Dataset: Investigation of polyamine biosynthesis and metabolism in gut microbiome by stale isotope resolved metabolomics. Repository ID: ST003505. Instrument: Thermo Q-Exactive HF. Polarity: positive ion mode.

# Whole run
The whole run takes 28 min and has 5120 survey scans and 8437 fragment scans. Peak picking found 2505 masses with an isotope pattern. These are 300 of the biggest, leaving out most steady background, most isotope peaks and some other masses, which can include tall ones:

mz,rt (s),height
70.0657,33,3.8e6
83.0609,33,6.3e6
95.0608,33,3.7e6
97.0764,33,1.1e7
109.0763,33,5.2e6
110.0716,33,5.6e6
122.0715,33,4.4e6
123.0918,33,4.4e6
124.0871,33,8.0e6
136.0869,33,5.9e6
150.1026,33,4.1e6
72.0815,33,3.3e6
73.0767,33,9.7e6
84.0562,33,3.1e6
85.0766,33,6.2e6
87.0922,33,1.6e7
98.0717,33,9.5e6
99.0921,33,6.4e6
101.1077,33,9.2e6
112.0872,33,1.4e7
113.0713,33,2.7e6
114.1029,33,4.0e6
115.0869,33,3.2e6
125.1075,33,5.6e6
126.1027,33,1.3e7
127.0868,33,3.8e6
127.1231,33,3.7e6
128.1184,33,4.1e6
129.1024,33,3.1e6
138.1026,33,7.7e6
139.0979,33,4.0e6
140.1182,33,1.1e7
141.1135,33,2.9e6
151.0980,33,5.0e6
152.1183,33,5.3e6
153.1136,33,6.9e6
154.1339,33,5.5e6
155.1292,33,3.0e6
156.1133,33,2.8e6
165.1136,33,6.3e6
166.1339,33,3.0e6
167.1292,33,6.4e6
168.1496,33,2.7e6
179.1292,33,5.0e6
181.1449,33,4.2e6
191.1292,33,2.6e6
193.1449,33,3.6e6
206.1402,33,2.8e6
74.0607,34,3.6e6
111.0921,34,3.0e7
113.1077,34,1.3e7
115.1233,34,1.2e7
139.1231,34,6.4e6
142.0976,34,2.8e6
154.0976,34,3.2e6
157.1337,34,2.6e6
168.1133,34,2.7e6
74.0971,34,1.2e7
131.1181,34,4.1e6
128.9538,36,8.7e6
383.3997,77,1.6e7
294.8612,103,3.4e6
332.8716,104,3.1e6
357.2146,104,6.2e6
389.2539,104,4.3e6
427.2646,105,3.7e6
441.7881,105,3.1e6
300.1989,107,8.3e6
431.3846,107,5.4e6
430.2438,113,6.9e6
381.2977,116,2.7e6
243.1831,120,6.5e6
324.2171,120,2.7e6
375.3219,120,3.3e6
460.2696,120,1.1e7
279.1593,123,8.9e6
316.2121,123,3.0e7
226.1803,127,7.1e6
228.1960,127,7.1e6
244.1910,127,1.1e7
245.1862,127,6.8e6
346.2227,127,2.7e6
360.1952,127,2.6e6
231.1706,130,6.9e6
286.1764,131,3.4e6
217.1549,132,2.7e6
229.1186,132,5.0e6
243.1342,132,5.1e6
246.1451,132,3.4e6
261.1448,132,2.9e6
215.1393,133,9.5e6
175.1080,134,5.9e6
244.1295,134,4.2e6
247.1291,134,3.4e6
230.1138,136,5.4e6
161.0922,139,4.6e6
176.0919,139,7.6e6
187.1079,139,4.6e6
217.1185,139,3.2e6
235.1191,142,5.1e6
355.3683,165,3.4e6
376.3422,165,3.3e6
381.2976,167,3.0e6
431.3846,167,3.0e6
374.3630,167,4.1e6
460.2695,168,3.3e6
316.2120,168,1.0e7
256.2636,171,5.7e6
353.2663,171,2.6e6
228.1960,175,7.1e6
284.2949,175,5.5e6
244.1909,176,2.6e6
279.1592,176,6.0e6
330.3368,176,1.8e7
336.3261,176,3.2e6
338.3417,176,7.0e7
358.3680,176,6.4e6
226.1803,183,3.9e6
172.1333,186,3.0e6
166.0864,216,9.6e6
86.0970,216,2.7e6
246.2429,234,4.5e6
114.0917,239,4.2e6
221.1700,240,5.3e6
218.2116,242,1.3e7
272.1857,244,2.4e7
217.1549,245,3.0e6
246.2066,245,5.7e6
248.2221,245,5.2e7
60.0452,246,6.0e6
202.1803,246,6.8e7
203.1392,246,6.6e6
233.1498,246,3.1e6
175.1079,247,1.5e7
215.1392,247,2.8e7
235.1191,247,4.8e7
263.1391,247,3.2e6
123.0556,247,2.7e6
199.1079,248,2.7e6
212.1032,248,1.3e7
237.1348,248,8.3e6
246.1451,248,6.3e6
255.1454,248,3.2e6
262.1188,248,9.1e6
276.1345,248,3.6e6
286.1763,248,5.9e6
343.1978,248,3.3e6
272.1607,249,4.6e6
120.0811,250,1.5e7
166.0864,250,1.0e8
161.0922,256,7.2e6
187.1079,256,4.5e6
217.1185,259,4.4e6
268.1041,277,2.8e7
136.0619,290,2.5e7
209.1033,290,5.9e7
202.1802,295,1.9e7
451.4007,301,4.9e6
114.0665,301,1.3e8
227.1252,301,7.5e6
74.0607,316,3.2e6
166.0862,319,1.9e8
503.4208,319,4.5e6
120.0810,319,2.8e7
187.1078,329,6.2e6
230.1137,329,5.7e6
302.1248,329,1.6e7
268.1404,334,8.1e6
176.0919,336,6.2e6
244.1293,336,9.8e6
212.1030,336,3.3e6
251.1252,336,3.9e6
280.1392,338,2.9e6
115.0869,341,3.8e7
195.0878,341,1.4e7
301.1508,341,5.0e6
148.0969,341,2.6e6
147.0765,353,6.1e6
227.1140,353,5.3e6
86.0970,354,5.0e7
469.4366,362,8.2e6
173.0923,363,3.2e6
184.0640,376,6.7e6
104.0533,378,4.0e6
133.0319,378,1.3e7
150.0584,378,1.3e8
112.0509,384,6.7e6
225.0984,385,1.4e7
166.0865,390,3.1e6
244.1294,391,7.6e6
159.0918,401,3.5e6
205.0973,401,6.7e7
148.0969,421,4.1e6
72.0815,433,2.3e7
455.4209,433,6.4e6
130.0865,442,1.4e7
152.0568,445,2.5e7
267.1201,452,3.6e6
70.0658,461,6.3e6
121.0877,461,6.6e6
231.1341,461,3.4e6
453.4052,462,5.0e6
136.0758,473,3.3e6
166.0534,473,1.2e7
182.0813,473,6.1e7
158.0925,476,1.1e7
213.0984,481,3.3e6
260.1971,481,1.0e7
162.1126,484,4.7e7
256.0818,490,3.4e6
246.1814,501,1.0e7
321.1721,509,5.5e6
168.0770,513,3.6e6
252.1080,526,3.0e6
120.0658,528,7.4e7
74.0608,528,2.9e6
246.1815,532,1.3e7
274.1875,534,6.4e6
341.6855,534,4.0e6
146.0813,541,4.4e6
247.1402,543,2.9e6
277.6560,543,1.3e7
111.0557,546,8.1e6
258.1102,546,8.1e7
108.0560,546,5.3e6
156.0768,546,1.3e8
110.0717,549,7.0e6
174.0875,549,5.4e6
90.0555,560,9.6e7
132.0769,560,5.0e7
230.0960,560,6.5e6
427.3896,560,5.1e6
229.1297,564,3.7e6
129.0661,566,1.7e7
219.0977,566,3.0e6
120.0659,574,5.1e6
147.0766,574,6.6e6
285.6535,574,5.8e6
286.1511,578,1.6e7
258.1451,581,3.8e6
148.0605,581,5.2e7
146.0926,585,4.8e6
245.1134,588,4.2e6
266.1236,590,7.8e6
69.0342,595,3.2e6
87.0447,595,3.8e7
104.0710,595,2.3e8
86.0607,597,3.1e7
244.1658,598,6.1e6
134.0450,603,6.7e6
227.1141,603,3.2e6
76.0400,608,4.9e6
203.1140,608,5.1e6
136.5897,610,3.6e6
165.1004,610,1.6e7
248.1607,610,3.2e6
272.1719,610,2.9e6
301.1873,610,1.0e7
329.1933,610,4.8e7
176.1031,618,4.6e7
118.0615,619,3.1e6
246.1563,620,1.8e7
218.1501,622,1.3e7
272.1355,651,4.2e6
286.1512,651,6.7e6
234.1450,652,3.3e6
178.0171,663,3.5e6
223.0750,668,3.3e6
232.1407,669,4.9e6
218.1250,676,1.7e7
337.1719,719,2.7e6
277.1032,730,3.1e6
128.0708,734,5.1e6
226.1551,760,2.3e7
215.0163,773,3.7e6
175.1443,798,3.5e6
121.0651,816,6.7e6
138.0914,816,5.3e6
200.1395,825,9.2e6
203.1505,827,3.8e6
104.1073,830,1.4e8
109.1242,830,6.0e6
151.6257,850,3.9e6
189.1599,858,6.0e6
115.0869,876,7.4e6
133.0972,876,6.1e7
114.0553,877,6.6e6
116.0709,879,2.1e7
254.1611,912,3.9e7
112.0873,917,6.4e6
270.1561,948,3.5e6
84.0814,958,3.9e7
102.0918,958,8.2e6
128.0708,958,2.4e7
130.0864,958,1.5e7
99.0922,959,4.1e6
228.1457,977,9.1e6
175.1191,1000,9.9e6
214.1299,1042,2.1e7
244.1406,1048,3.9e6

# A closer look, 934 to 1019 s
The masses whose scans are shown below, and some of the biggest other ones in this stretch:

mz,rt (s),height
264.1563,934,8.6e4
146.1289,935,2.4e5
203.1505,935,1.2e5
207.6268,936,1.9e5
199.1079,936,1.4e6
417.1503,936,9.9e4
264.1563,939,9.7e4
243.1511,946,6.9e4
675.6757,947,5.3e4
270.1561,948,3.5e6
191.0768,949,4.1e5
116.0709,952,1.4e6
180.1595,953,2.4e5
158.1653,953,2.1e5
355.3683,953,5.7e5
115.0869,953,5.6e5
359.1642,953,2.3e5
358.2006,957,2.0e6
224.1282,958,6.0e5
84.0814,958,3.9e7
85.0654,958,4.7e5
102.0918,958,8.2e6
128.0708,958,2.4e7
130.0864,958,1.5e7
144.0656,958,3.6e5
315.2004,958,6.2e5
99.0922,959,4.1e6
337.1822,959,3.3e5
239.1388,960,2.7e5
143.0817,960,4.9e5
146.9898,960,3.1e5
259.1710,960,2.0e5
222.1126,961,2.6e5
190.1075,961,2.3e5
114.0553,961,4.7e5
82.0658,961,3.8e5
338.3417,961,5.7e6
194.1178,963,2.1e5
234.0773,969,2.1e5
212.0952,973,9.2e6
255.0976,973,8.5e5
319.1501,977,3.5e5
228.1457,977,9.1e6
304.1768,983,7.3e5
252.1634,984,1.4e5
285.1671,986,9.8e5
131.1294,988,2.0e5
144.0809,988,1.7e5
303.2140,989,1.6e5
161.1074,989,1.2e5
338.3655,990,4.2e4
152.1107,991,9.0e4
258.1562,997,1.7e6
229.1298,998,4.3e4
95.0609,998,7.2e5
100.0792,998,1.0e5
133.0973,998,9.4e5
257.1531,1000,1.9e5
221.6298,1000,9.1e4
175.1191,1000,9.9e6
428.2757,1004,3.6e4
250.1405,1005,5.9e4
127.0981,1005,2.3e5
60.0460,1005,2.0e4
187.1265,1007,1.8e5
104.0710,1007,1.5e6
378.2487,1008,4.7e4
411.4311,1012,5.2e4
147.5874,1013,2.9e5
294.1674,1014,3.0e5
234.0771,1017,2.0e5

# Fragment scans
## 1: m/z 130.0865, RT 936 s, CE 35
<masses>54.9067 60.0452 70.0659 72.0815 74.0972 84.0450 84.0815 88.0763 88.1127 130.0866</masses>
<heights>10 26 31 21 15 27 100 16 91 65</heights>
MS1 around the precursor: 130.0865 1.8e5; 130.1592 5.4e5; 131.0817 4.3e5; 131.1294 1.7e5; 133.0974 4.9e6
C6H12NO2+; most likely C6H11NO2 as [M+H]+. No structure assigned. Confidence 0.94.
Fragment ions: m/z 130.0866 C6H12NO2+ (precursor); m/z 88.0763 C4H10NO+ loss of C2H2O; m/z 84.0815 C5H10N+ loss of CH2O2; m/z 84.0450 C4H6NO+ loss of C2H6O; m/z 74.0972 C4H12N+ loss of C2O2; m/z 72.0815 C4H10N+ loss of C2H2O2; m/z 70.0659 C4H8N+ loss of C2H4O2; m/z 60.0452 C2H6NO+ loss of C4H6O
Ranked candidates for C6H11NO2 [M+H]+: N-(2-methylpropyl)-2-oxoacetamide, CC(C)CNC(=O)C=O, p=0.10; 3-amino-2-oxohexanal, CCCC(N)C(=O)C=O, p=0.05; other, p=0.85

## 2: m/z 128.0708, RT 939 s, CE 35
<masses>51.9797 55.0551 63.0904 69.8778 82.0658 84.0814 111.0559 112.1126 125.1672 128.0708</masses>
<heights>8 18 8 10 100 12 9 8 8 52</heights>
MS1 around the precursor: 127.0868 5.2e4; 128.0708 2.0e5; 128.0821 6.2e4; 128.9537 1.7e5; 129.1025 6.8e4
Composition C6H10NO2+; not identified further. Confidence 1.00.
Fragment ions: m/z 128.0708 C6H10NO2+ (precursor); m/z 84.0814 C5H10N+ loss of CO2; m/z 82.0658 C5H8N+ loss of CH2O2; m/z 55.0551 C4H7+ loss of C2H3NO2
Ranked candidates for C6H9NO2 [M+H]+: 2,3,4,5-tetrahydropyridine-2-carboxylic acid, O=C(O)C1CCCC=N1, p=0.07; Isoguvacine, O=C(O)C1=CCNCC1, p=0.03; other, p=0.90

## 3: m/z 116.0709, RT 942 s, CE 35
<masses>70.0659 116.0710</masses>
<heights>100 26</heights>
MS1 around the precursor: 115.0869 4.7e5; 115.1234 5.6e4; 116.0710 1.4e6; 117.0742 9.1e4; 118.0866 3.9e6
Composition C5H10NO2+; not identified further. Confidence 1.00.
Fragment ions: m/z 116.0710 C5H10NO2+ (precursor); m/z 70.0659 C4H8N+ loss of CH2O2
Ranked candidates for C5H9NO2 [M+H]+: Proline, O=C(O)C1CCCN1, p=0.18; Allylglycine, C=CCC(N)C(=O)O, p=0.03; 2-amino-3-methylbut-3-enoic acid, C=C(C)C(N)C(=O)O, p=0.03; other, p=0.76

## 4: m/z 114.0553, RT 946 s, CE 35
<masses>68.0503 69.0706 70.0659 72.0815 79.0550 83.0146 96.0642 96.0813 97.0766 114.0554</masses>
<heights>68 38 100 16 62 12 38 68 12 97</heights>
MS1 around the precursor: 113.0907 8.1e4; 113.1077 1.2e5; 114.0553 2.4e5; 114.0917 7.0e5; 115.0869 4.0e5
C5H8NO2+; most likely C5H7NO2 as [M+H]+. No structure assigned. The spectrum may be mixed.

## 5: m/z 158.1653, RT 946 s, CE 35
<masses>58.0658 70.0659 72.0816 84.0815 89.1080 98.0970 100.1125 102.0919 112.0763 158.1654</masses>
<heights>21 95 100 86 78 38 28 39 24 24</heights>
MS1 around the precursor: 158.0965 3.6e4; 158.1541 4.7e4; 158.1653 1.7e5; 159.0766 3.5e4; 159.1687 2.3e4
C8H20N3+; most likely C8H19N3 as [M+H]+. No structure assigned. Confidence 0.92.
Fragment ions: m/z 158.1654 C8H20N3+ (precursor); m/z 100.1125 C6H14N+ loss of C2H6N2; m/z 98.0970 C6H12N+ loss of C2H8N2; m/z 89.1080 C4H13N2+ loss of C4H7N; m/z 84.0815 C5H10N+ loss of C3H10N2; m/z 72.0816 C4H10N+ loss of C4H10N2; m/z 70.0659 C4H8N+ loss of C4H12N2; m/z 58.0658 C3H8N+
Ranked candidates for C8H19N3 [M+H]+: NCC=CCNCCCCN (in silico), p=0.15; CNCCCNCC=CCN (in silico), p=0.03; other, p=0.82

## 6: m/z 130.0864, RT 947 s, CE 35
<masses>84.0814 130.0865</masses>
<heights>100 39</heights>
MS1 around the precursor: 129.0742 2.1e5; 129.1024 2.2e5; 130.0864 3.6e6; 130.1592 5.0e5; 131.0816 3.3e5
C6H12NO2+; most likely C6H11NO2 as [M+H]+. No structure assigned. Confidence 0.84.
Fragment ions: m/z 130.0865 C6H12NO2+ (precursor); m/z 84.0814 C5H10N+ loss of CH2O2
Ranked candidates for C6H11NO2 [M+H]+: Pipecolic acid, O=C(O)C1CCCCN1, p=0.34; other, p=0.66

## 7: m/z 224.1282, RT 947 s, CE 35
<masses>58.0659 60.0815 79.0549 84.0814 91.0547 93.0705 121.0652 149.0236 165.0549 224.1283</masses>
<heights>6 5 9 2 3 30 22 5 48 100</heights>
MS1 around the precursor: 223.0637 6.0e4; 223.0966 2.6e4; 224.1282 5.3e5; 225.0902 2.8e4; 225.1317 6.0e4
Composition C12H18NO3+; not identified further. Confidence 1.00.
Fragment ions: m/z 224.1283 C12H18NO3+ (precursor); m/z 165.0549 C9H9O3+ loss of C3H9N; m/z 121.0652 C8H9O+; m/z 93.0705 C7H9+; m/z 91.0547 C7H7+; m/z 84.0814 C5H10N+; m/z 79.0549 C6H7+; m/z 60.0815 C3H10N+; m/z 58.0659 C3H8N+

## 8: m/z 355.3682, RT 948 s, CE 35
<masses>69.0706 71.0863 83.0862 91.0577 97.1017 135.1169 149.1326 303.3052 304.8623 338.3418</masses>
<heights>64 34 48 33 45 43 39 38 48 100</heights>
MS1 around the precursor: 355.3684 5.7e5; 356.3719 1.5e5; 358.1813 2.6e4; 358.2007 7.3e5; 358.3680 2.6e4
Ion formula probably C22H47N2O+. Confidence 0.82.
Fragment ions: m/z 149.1326 C11H17+; m/z 135.1169 C10H15+; m/z 97.1017 C7H13+; m/z 83.0862 C6H11+; m/z 71.0863 C5H11+; m/z 69.0706 C5H9+

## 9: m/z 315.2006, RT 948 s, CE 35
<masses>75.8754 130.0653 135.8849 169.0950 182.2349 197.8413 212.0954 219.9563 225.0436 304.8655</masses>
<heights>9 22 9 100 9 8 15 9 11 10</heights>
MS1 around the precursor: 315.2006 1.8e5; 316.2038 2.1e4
Composition C12H28N4NaO4+; not identified further. This scan alone may not settle the call. Confidence 0.95.
Fragment ions: m/z 169.0950 C6H14N2NaO2+; m/z 130.0653 C9H8N+

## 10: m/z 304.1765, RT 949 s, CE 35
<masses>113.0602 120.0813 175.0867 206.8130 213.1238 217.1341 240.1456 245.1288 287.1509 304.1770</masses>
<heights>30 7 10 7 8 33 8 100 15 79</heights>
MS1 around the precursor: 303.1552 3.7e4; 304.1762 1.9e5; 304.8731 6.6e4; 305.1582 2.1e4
[M+H]+ of C15H21N5O2; probably N=C(N)NCCCC1NC(=O)C(Cc2ccccc2)NC1=O or a near isomer. This scan alone may not settle the call. Confidence 0.71.
Fragment ions: m/z 304.1770 C15H22N5O2+ (precursor); m/z 287.1509 C15H19N4O2+ loss of NH3; m/z 245.1288 C14H17N2O2+ loss of CH5N3; m/z 240.1456 C10H18N5O2+ loss of C5H4; m/z 217.1341 C13H17N2O+ loss of C2H5N3O; m/z 175.0867 C10H11N2O+; m/z 120.0813 C8H10N+; m/z 113.0602 C6H9O2+

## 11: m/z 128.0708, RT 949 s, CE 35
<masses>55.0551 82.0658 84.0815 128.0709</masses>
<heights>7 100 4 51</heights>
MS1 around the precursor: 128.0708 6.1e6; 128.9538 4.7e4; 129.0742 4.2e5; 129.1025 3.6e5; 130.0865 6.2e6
Composition C6H10NO2+; not identified further. Confidence 1.00.
Fragment ions: m/z 128.0709 C6H10NO2+ (precursor); m/z 82.0658 C5H8N+ loss of CH2O2; m/z 55.0551 C4H7+ loss of C2H3NO2
Ranked candidates: O=C(O)C1=NCCCC1 as [M+H]+, p=0.17; Isoguvacine, O=C(O)C1=CCNCC1 as [M+H]+, p=0.07; O=C(O)C1CCC(O)CN1 as [M+H-H2O]+, p=0.04; 4-Methylene-proline, C=C1CNC(C(=O)O)C1 as [M+H]+, p=0.04; other, p=0.68

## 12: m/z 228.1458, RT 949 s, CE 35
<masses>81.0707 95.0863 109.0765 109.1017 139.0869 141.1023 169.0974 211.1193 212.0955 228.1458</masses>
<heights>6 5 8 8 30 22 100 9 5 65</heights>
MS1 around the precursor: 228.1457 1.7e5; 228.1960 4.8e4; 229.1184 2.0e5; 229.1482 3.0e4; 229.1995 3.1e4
C9H18N5O2+; most likely C9H17N5O2 as [M+H]+. No structure assigned. Confidence 0.91.
Fragment ions: m/z 228.1458 C9H18N5O2+ (precursor); m/z 211.1193 C9H15N4O2+ loss of NH3; m/z 169.0974 C8H13N2O2+ loss of CH5N3; m/z 141.1023 C7H13N2O+ loss of C2H5N3O; m/z 139.0869 C7H11N2O+ loss of C2H7N3O; m/z 109.0765 C6H9N2+; m/z 81.0707 C6H9+
Ranked candidates for C9H17N5O2 [M+H]+: CC1NC(=O)C(CCCNC(=N)N)NC1=O (in silico), p=0.15; CCN1C(=O)NC(=O)C1CCCN=C(N)N, p=0.03; other, p=0.82

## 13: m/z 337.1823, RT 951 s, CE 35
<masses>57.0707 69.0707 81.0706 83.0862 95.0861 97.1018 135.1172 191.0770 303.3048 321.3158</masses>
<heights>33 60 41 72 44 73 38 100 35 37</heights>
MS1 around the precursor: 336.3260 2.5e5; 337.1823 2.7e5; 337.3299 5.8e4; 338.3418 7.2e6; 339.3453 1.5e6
Low-mass fragments fit 135.1172 C10H15+, 97.1018 C7H13+, 95.0861 C7H11+, 83.0862 C6H11+, 81.0706 C6H9+, 69.0707 C5H9+.

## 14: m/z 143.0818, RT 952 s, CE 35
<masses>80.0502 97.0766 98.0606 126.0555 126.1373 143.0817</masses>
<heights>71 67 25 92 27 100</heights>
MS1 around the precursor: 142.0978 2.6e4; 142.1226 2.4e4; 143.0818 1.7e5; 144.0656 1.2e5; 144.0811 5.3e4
Composition C6H11N2O2+; not identified further. Confidence 1.00.
Fragment ions: m/z 143.0817 C6H11N2O2+ (precursor); m/z 126.0555 C6H8NO2+ loss of NH3; m/z 98.0606 C5H8NO+ loss of CH3NO; m/z 97.0766 C5H9N2+ loss of CH2O2; m/z 80.0502 C5H6N+ loss of CH5NO2

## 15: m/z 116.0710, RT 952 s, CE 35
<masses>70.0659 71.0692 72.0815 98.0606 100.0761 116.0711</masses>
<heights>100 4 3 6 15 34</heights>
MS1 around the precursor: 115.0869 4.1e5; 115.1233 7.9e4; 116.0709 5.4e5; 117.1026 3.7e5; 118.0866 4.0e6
Composition C5H10NO2+; not identified further. Confidence 1.00. Class: Carboxylic acids and derivatives.
Fragment ions: m/z 116.0711 C5H10NO2+ (precursor); m/z 98.0606 C5H8NO+ loss of H2O; m/z 70.0659 C4H8N+ loss of CH2O2

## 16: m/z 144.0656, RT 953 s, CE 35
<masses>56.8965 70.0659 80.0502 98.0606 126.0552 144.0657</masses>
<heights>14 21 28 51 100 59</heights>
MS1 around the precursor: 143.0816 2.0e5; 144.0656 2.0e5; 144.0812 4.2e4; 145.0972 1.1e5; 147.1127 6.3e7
C6H10NO3+; most likely C6H9NO3 as [M+H]+. No structure assigned. Confidence 0.89.
Fragment ions: m/z 144.0657 C6H10NO3+ (precursor); m/z 126.0552 C6H8NO2+ loss of H2O; m/z 98.0606 C5H8NO+ loss of CH2O2; m/z 80.0502 C5H6N+ loss of CH2O2 + H2O; m/z 70.0659 C4H8N+ loss of C2H2O3

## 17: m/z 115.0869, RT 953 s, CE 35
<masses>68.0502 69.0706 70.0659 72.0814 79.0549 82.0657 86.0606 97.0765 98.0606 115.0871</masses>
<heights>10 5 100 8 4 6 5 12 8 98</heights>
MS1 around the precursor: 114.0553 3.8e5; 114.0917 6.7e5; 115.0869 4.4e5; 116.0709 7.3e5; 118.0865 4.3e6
Composition C5H11N2O+; not identified further. Confidence 0.99.
Fragment ions: m/z 115.0871 C5H11N2O+ (precursor); m/z 98.0606 C5H8NO+ loss of NH3; m/z 97.0765 C5H9N2+ loss of H2O; m/z 86.0606 C4H8NO+ loss of CH3N; m/z 72.0814 C4H10N+ loss of HNCO; m/z 70.0659 C4H8N+ loss of CH3NO; m/z 68.0502 C4H6N+ loss of CH5NO
Ranked candidates: 3-aminopiperidin-2-one, NC1CCCNC1=O as [M+H]+, p=0.19; Ornithine, NCCCC(N)C(=O)O as [M+H-H2O]+, p=0.05; prolinamide, NC(=O)C1CCCN1 as [M+H]+, p=0.03; other, p=0.73

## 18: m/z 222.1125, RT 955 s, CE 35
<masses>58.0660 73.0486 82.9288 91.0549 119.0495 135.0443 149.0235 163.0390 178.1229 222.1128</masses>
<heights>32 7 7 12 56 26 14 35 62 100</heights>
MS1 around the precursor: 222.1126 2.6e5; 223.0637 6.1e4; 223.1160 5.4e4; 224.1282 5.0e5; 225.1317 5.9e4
Composition C12H16NO3+; not identified further. Confidence 1.00.
Fragment ions: m/z 222.1128 C12H16NO3+ (precursor); m/z 178.1229 C11H16NO+ loss of CO2; m/z 163.0390 C9H7O3+ loss of C3H9N; m/z 149.0235 C8H5O3+ loss of C4H11N; m/z 135.0443 C8H7O2+ loss of C4H9NO; m/z 119.0495 C8H7O+; m/z 91.0549 C7H7+; m/z 58.0660 C3H8N+
Ranked candidates for C12H16NO3 [M]+: C[N+](C)(C)CC(=O)c1ccc(C(=O)O)cc1 (in silico), p=0.09; C[N+](C)(C)C(C(=O)O)C(=O)c1ccccc1 (in silico), p=0.07; other, p=0.84

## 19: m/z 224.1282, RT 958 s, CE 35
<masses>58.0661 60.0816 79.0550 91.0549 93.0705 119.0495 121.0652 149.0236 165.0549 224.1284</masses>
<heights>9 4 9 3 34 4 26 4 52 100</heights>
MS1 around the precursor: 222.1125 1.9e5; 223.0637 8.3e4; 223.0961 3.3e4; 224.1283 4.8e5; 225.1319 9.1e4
Composition C12H18NO3+; not identified further. Confidence 1.00.
Fragment ions: m/z 224.1284 C12H18NO3+ (precursor); m/z 165.0549 C9H9O3+ loss of C3H9N; m/z 121.0652 C8H9O+; m/z 119.0495 C8H7O+; m/z 93.0705 C7H9+; m/z 91.0549 C7H7+; m/z 79.0550 C6H7+; m/z 60.0816 C3H10N+; m/z 58.0661 C3H8N+
Ranked candidates for C12H18NO3 [M]+: tyrosine betaine, C[N+](C)(C)C(Cc1ccc(O)cc1)C(=O)O, p=0.10; C[N+](C)(C)CC(OC(=O)O)c1ccccc1 (in silico), p=0.05; other, p=0.85

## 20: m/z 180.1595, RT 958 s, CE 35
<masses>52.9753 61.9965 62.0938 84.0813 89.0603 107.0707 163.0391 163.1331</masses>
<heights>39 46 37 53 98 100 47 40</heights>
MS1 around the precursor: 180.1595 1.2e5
Composition C8H22NO3+; not identified further. Confidence 1.00.
Fragment ions: m/z 163.1331 C8H19O3+ loss of NH3; m/z 107.0707 C4H11O3+ loss of C4H11N; m/z 89.0603 C4H9O2+; m/z 84.0813 C5H10N+

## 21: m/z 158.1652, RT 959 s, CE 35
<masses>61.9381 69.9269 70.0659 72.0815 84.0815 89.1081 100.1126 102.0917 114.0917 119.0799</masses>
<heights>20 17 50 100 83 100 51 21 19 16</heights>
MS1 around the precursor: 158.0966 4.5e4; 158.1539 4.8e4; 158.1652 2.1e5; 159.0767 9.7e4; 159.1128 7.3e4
C8H20N3+; most likely C8H19N3 as [M+H]+. No structure assigned. Confidence 0.90.
Fragment ions: m/z 100.1126 C6H14N+ loss of C2H6N2; m/z 89.1081 C4H13N2+ loss of C4H7N; m/z 84.0815 C5H10N+ loss of C3H10N2; m/z 72.0815 C4H10N+ loss of C4H10N2; m/z 70.0659 C4H8N+ loss of C4H12N2
Ranked candidates for C8H19N3 [M+H]+: NCC=CCNCCCCN (in silico), p=0.15; CNCCCNCC=CCN (in silico), p=0.03; other, p=0.82

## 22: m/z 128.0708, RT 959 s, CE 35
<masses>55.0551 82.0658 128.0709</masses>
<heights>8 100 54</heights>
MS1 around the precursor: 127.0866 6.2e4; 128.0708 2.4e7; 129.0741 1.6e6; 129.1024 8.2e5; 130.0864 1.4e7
Composition C6H10NO2+; not identified further. Confidence 1.00.
Fragment ions: m/z 128.0709 C6H10NO2+ (precursor); m/z 82.0658 C5H8N+ loss of CH2O2; m/z 55.0551 C4H7+ loss of C2H3NO2
Ranked candidates: O=C(O)C1=NCCCC1 as [M+H]+, p=0.08; Isoguvacine, O=C(O)C1=CCNCC1 as [M+H]+, p=0.07; O=C(O)C1CCC(O)CN1 as [M+H-H2O]+, p=0.04; 4-Methylene-proline, C=C1CNC(C(=O)O)C1 as [M+H]+, p=0.04; other, p=0.77

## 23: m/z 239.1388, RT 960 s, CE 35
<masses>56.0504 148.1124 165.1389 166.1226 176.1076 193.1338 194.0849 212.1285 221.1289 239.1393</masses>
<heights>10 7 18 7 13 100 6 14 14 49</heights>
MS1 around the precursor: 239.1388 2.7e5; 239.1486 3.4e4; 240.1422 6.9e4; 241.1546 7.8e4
Composition C12H19N2O3+; not identified further. Confidence 0.98. Class: Carboxylic acids and derivatives.
Fragment ions: m/z 239.1393 C12H19N2O3+ (precursor); m/z 221.1289 C12H17N2O2+ loss of H2O; m/z 212.1285 C11H18NO3+ loss of HCN; m/z 193.1338 C11H17N2O+ loss of CH2O2; m/z 176.1076 C11H14NO+ loss of CH5NO2; m/z 166.1226 C10H16NO+ loss of C2H3NO2; m/z 165.1389 C10H17N2+ loss of C2H2O3; m/z 148.1124 C10H14N+ loss of C2H5NO3; m/z 56.0504 C3H6N+
Ranked candidates for C12H18N2O3 [M+H]+: O=C(O)C1C2CNCC(C2)C2CCCC(=O)N21, p=0.04; 2-amino-6-(2-formyl-5-methylpyrrol-1-yl)hexanoic acid, Cc1ccc(C=O)n1CCCCC(N)C(=O)O (in silico), p=0.04; O=C(O)C1CC2(CN1)CC1(CCCC1)NC2=O, p=0.03; other, p=0.89

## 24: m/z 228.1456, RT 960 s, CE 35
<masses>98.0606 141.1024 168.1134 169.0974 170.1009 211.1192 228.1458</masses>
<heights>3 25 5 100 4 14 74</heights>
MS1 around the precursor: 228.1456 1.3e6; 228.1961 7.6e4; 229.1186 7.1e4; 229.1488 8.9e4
C9H18N5O2+; most likely C9H17N5O2 as [M+H]+. No structure assigned. Confidence 0.99.
Fragment ions: m/z 228.1458 C9H18N5O2+ (precursor); m/z 211.1192 C9H15N4O2+ loss of NH3; m/z 169.0974 C8H13N2O2+ loss of CH5N3; m/z 168.1134 C8H14N3O+ loss of CH4N2O; m/z 141.1024 C7H13N2O+ loss of C2H5N3O
Ranked candidates for C9H17N5O2 [M+H]+: CC1NC(=O)C(CCCNC(=N)N)NC1=O (in silico), p=0.15; CCN1C(=O)NC(=O)C1CCCN=C(N)N, p=0.03; other, p=0.82

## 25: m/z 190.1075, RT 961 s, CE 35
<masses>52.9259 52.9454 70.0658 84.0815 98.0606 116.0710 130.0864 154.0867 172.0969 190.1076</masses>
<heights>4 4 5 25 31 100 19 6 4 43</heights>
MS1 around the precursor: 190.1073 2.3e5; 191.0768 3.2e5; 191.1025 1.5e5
Composition C8H16NO4+; not identified further. Confidence 1.00.
Fragment ions: m/z 190.1076 C8H16NO4+ (precursor); m/z 172.0969 C8H14NO3+ loss of H2O; m/z 154.0867 C8H12NO2+ loss of 2 H2O; m/z 130.0864 C6H12NO2+ loss of C2H4O2; m/z 116.0710 C5H10NO2+ loss of C3H6O2; m/z 98.0606 C5H8NO+ loss of C3H8O3; m/z 84.0815 C5H10N+; m/z 70.0658 C4H8N+

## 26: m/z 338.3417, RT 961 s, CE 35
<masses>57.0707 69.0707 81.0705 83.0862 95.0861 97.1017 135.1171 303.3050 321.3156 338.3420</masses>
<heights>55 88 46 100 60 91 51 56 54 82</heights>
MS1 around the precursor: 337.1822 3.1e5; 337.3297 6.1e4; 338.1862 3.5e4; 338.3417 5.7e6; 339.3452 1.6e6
Composition C22H44NO+; not identified further. Confidence 1.00.
Fragment ions: m/z 338.3420 C22H44NO+ (precursor); m/z 321.3156 C22H41O+ loss of NH3; m/z 303.3050 C22H39+ loss of H2O + NH3; m/z 135.1171 C10H15+; m/z 97.1017 C7H13+; m/z 95.0861 C7H11+; m/z 83.0862 C6H11+; m/z 81.0705 C6H9+; m/z 69.0707 C5H9+; m/z 57.0707 C4H9+

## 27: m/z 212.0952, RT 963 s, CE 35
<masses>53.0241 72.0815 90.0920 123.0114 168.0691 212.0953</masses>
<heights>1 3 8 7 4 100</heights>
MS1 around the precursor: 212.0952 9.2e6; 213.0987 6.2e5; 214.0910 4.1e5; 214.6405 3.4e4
Composition C7H18NO4S+; not identified further. Confidence 1.00.
Fragment ions: m/z 212.0953 C7H18NO4S+ (precursor); m/z 168.0691 C5H14NO3S+ loss of C2H4O; m/z 123.0114 C3H7O3S+ loss of C4H11NO; m/z 90.0920 C4H12NO+; m/z 72.0815 C4H10N+

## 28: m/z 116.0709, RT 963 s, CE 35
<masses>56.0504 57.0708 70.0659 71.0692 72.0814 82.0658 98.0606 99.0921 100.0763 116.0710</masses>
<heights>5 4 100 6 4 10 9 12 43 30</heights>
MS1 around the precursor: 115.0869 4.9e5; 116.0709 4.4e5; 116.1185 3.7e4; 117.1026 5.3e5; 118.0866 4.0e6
Composition C5H10NO2+; not identified further. May be an in-source fragment. Confidence 0.99.
Fragment ions: m/z 116.0710 C5H10NO2+ (precursor); m/z 98.0606 C5H8NO+ loss of H2O; m/z 72.0814 C4H10N+ loss of CO2; m/z 70.0659 C4H8N+ loss of CH2O2; m/z 57.0708 C4H9+ loss of CHNO2; m/z 56.0504 C3H6N+ loss of C2H4O2

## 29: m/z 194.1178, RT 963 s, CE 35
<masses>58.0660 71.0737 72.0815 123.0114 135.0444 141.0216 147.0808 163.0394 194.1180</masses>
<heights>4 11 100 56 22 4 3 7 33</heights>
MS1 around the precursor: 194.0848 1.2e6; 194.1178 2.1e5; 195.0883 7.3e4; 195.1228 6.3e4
Composition C11H16NO2+; not identified further. Confidence 1.00.
Fragment ions: m/z 194.1180 C11H16NO2+ (precursor); m/z 135.0444 C8H7O2+ loss of C3H9N; m/z 72.0815 C4H10N+

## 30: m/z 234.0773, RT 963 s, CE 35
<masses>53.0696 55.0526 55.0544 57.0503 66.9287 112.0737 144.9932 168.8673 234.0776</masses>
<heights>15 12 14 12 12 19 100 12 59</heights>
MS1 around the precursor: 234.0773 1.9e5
Composition C7H17NNaO4S+; not identified further. Another ion of the same compound would help confirm this. Confidence 0.98.
Fragment ions: m/z 234.0776 C7H17NNaO4S+ (precursor); m/z 144.9932 C3H6NaO3S+ loss of C4H11NO; m/z 112.0737 C4H11NNaO+; m/z 55.0544 C4H7+

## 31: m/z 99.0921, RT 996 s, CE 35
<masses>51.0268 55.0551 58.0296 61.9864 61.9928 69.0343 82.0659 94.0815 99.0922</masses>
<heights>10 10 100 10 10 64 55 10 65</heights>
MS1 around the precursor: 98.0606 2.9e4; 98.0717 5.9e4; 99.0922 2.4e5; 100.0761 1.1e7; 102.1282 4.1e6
Composition C5H11N2+; not identified further. This scan alone may not settle the call. Some main peaks are unassigned, so the spectrum may be mixed.

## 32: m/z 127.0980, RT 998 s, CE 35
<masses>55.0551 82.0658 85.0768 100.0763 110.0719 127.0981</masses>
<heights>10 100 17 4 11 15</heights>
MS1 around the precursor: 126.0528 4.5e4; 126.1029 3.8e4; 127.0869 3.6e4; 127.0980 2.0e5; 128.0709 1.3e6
Composition C5H11N4+; not identified further.

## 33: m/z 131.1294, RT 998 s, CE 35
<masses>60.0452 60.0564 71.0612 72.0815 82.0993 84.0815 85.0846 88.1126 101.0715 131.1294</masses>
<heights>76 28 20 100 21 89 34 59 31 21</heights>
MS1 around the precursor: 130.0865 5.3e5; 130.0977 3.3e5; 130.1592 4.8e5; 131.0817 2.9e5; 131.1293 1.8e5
Tentatively Agmatine, N=C(N)NCCCCN or a related isomer (C5H14N4, [M+H]+). The spectrum may be mixed.

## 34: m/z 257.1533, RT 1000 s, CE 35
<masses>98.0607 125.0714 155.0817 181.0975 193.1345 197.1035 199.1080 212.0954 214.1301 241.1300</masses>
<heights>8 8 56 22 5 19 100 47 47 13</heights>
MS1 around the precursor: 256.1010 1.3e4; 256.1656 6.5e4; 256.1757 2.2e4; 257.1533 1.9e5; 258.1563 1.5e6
Mass differences fit C2H7N to 212.0954.

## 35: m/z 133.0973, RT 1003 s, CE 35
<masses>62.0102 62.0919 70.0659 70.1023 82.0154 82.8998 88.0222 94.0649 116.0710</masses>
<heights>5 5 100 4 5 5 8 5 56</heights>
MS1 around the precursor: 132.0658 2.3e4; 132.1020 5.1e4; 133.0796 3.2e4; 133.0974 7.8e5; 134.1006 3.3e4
Likely Ornithine, NCCCC(N)C(=O)O (C5H12N2O2, [M+H]+). Confidence 0.81.
Fragment ions: m/z 116.0710 C5H10NO2+ loss of NH3; m/z 70.0659 C4H8N+ loss of CH5NO2
Ranked candidates for C5H12N2O2 [M+H]+: Ornithine, NCCCC(N)C(=O)O, p=0.81; other, p=0.19

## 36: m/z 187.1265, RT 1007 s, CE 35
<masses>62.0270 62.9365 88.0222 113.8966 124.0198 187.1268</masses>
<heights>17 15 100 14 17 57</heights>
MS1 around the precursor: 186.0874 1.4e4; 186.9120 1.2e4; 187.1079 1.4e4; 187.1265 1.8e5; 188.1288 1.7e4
Ion formula probably C9H19N2S+. Confidence 0.51.
Fragment ions: m/z 187.1268 C9H19N2S+ (precursor); m/z 88.0222 C3H6NS+ loss of C6H13N

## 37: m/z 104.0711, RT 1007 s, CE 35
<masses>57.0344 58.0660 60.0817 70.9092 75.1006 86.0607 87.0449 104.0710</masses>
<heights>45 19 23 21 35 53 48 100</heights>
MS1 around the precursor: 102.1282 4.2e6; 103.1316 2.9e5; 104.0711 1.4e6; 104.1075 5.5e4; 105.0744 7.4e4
[M+H]+ of C4H9NO2; probably 3-aminoisobutanoic acid, CC(CN)C(=O)O or a near isomer. Confidence 0.75.
Fragment ions: m/z 104.0710 C4H10NO2+ (precursor); m/z 87.0449 C4H7O2+ loss of NH3; m/z 86.0607 C4H8NO+ loss of H2O; m/z 60.0817 C3H10N+ loss of CO2; m/z 58.0660 C3H8N+ loss of CH2O2; m/z 57.0344 C3H5O+ loss of CH5NO
Ranked candidates for C4H9NO2 [M+H]+: 3-aminoisobutanoic acid, CC(CN)C(=O)O, p=0.43; other, p=0.57

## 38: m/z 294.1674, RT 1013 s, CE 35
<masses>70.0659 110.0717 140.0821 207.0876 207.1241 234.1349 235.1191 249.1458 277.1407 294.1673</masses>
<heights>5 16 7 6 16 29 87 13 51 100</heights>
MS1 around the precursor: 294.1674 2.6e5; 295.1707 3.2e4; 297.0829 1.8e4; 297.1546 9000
C12H20N7O2+; most likely C12H19N7O2 as [M+H]+. No structure assigned. Confidence 0.79.
Fragment ions: m/z 294.1673 C12H20N7O2+ (precursor); m/z 235.1191 C11H15N4O2+ loss of CH5N3; m/z 234.1349 C11H16N5O+ loss of CH4N2O; m/z 207.1241 C10H15N4O+ loss of C2H5N3O; m/z 207.0876 C9H11N4O2+ loss of C3H9N3; m/z 140.0821 C6H10N3O+; m/z 110.0717 C5H8N3+; m/z 70.0659 C4H8N+
Ranked candidates for C12H19N7O2 [M+H]+: N=C(N)NCCCC1NC(=O)C(Cc2cnc[nH]2)NC1=O (in silico), p=0.20; other, p=0.80

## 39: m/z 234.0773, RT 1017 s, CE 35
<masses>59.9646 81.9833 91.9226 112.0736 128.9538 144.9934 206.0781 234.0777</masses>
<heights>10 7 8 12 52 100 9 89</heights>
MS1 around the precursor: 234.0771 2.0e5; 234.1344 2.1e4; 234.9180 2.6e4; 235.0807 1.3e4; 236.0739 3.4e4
Ion formula probably C7H17NNaO4S+. Confidence 0.68.
Fragment ions: m/z 234.0777 C7H17NNaO4S+ (precursor); m/z 144.9934 C3H6NaO3S+ loss of C4H11NO; m/z 112.0736 C4H11NNaO+
Ranked candidates for C7H17NO4S [M+Na]+: C[N+](C)(CCO)CCCS(=O)(=O)[O-], p=0.49; other, p=0.51

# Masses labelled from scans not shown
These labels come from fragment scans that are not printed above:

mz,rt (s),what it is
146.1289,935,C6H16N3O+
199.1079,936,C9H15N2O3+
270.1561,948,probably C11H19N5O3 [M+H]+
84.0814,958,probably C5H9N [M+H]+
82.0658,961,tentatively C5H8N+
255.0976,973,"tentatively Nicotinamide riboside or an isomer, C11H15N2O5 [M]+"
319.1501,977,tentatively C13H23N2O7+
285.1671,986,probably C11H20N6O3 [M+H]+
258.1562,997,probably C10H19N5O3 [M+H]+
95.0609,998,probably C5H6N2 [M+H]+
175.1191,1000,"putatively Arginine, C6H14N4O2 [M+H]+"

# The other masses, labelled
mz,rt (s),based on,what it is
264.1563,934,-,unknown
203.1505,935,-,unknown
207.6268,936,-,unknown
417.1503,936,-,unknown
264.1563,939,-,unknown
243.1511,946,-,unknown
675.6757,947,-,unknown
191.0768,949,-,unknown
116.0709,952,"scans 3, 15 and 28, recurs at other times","C5H10NO2+ (perhaps background, or a peak's tail)"
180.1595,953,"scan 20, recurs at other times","C8H22NO3+ (perhaps background, or a peak's tail)"
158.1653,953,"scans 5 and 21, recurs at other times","probably C8H19N3 [M+H]+ (perhaps background, or a peak's tail)"
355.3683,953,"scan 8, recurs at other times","tentatively C22H47N2O+ (perhaps background, or a peak's tail)"
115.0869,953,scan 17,C5H11N2O+
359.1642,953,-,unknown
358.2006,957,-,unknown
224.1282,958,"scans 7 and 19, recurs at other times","C12H18NO3+ (perhaps background, or a peak's tail)"
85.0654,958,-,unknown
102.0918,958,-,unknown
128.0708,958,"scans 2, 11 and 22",C6H10NO2+
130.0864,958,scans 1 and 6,probably C6H11NO2 [M+H]+
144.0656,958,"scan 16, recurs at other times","probably C6H9NO3 [M+H]+ (perhaps background, or a peak's tail)"
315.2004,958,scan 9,probably C12H28N4NaO4+
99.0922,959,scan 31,probably C5H11N2+ (the spectrum may be mixed)
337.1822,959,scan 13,unknown
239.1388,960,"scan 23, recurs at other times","C12H19N2O3+ (perhaps background, or a peak's tail)"
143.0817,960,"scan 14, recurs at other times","C6H11N2O2+ (perhaps background, or a peak's tail)"
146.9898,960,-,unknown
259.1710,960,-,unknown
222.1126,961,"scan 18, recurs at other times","C12H16NO3+ (perhaps background, or a peak's tail)"
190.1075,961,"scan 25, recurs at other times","C8H16NO4+ (perhaps background, or a peak's tail)"
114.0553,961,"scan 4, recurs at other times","probably C5H7NO2 [M+H]+ (the spectrum may be mixed) (perhaps background, or a peak's tail)"
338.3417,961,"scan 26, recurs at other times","C22H44NO+ (perhaps background, or a peak's tail)"
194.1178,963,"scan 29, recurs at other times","C11H16NO2+ (perhaps background, or a peak's tail)"
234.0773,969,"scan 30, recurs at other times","probably C7H17NNaO4S+ (perhaps background, or a peak's tail)"
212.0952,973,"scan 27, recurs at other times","C7H18NO4S+ (perhaps background, or a peak's tail)"
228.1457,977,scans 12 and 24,probably C9H17N5O2 [M+H]+
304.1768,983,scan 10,"likely N=C(N)NCCCC1NC(=O)C(Cc2ccccc2)NC1=O or an isomer, C15H21N5O2 [M+H]+"
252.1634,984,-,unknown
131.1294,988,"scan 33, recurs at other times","tentatively Agmatine or an isomer, C5H14N4 [M+H]+ (the spectrum may be mixed) (perhaps background, or a peak's tail)"
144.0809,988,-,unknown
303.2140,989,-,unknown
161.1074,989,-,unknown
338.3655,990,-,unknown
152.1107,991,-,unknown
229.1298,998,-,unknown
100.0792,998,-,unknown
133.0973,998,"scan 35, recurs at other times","likely Ornithine, C5H12N2O2 [M+H]+ (perhaps background, or a peak's tail)"
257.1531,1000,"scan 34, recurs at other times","unknown (perhaps background, or a peak's tail)"
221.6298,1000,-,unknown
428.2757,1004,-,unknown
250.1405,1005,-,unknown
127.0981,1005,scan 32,probably C5H11N4+
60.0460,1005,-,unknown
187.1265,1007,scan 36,tentatively C9H19N2S+
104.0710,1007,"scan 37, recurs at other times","likely 3-aminoisobutanoic acid or an isomer, C4H9NO2 [M+H]+ (perhaps background, or a peak's tail)"
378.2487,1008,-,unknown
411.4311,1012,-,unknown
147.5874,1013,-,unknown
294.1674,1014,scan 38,probably C12H19N7O2 [M+H]+
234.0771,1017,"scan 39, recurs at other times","tentatively C7H17NNaO4S+ (perhaps background, or a peak's tail)"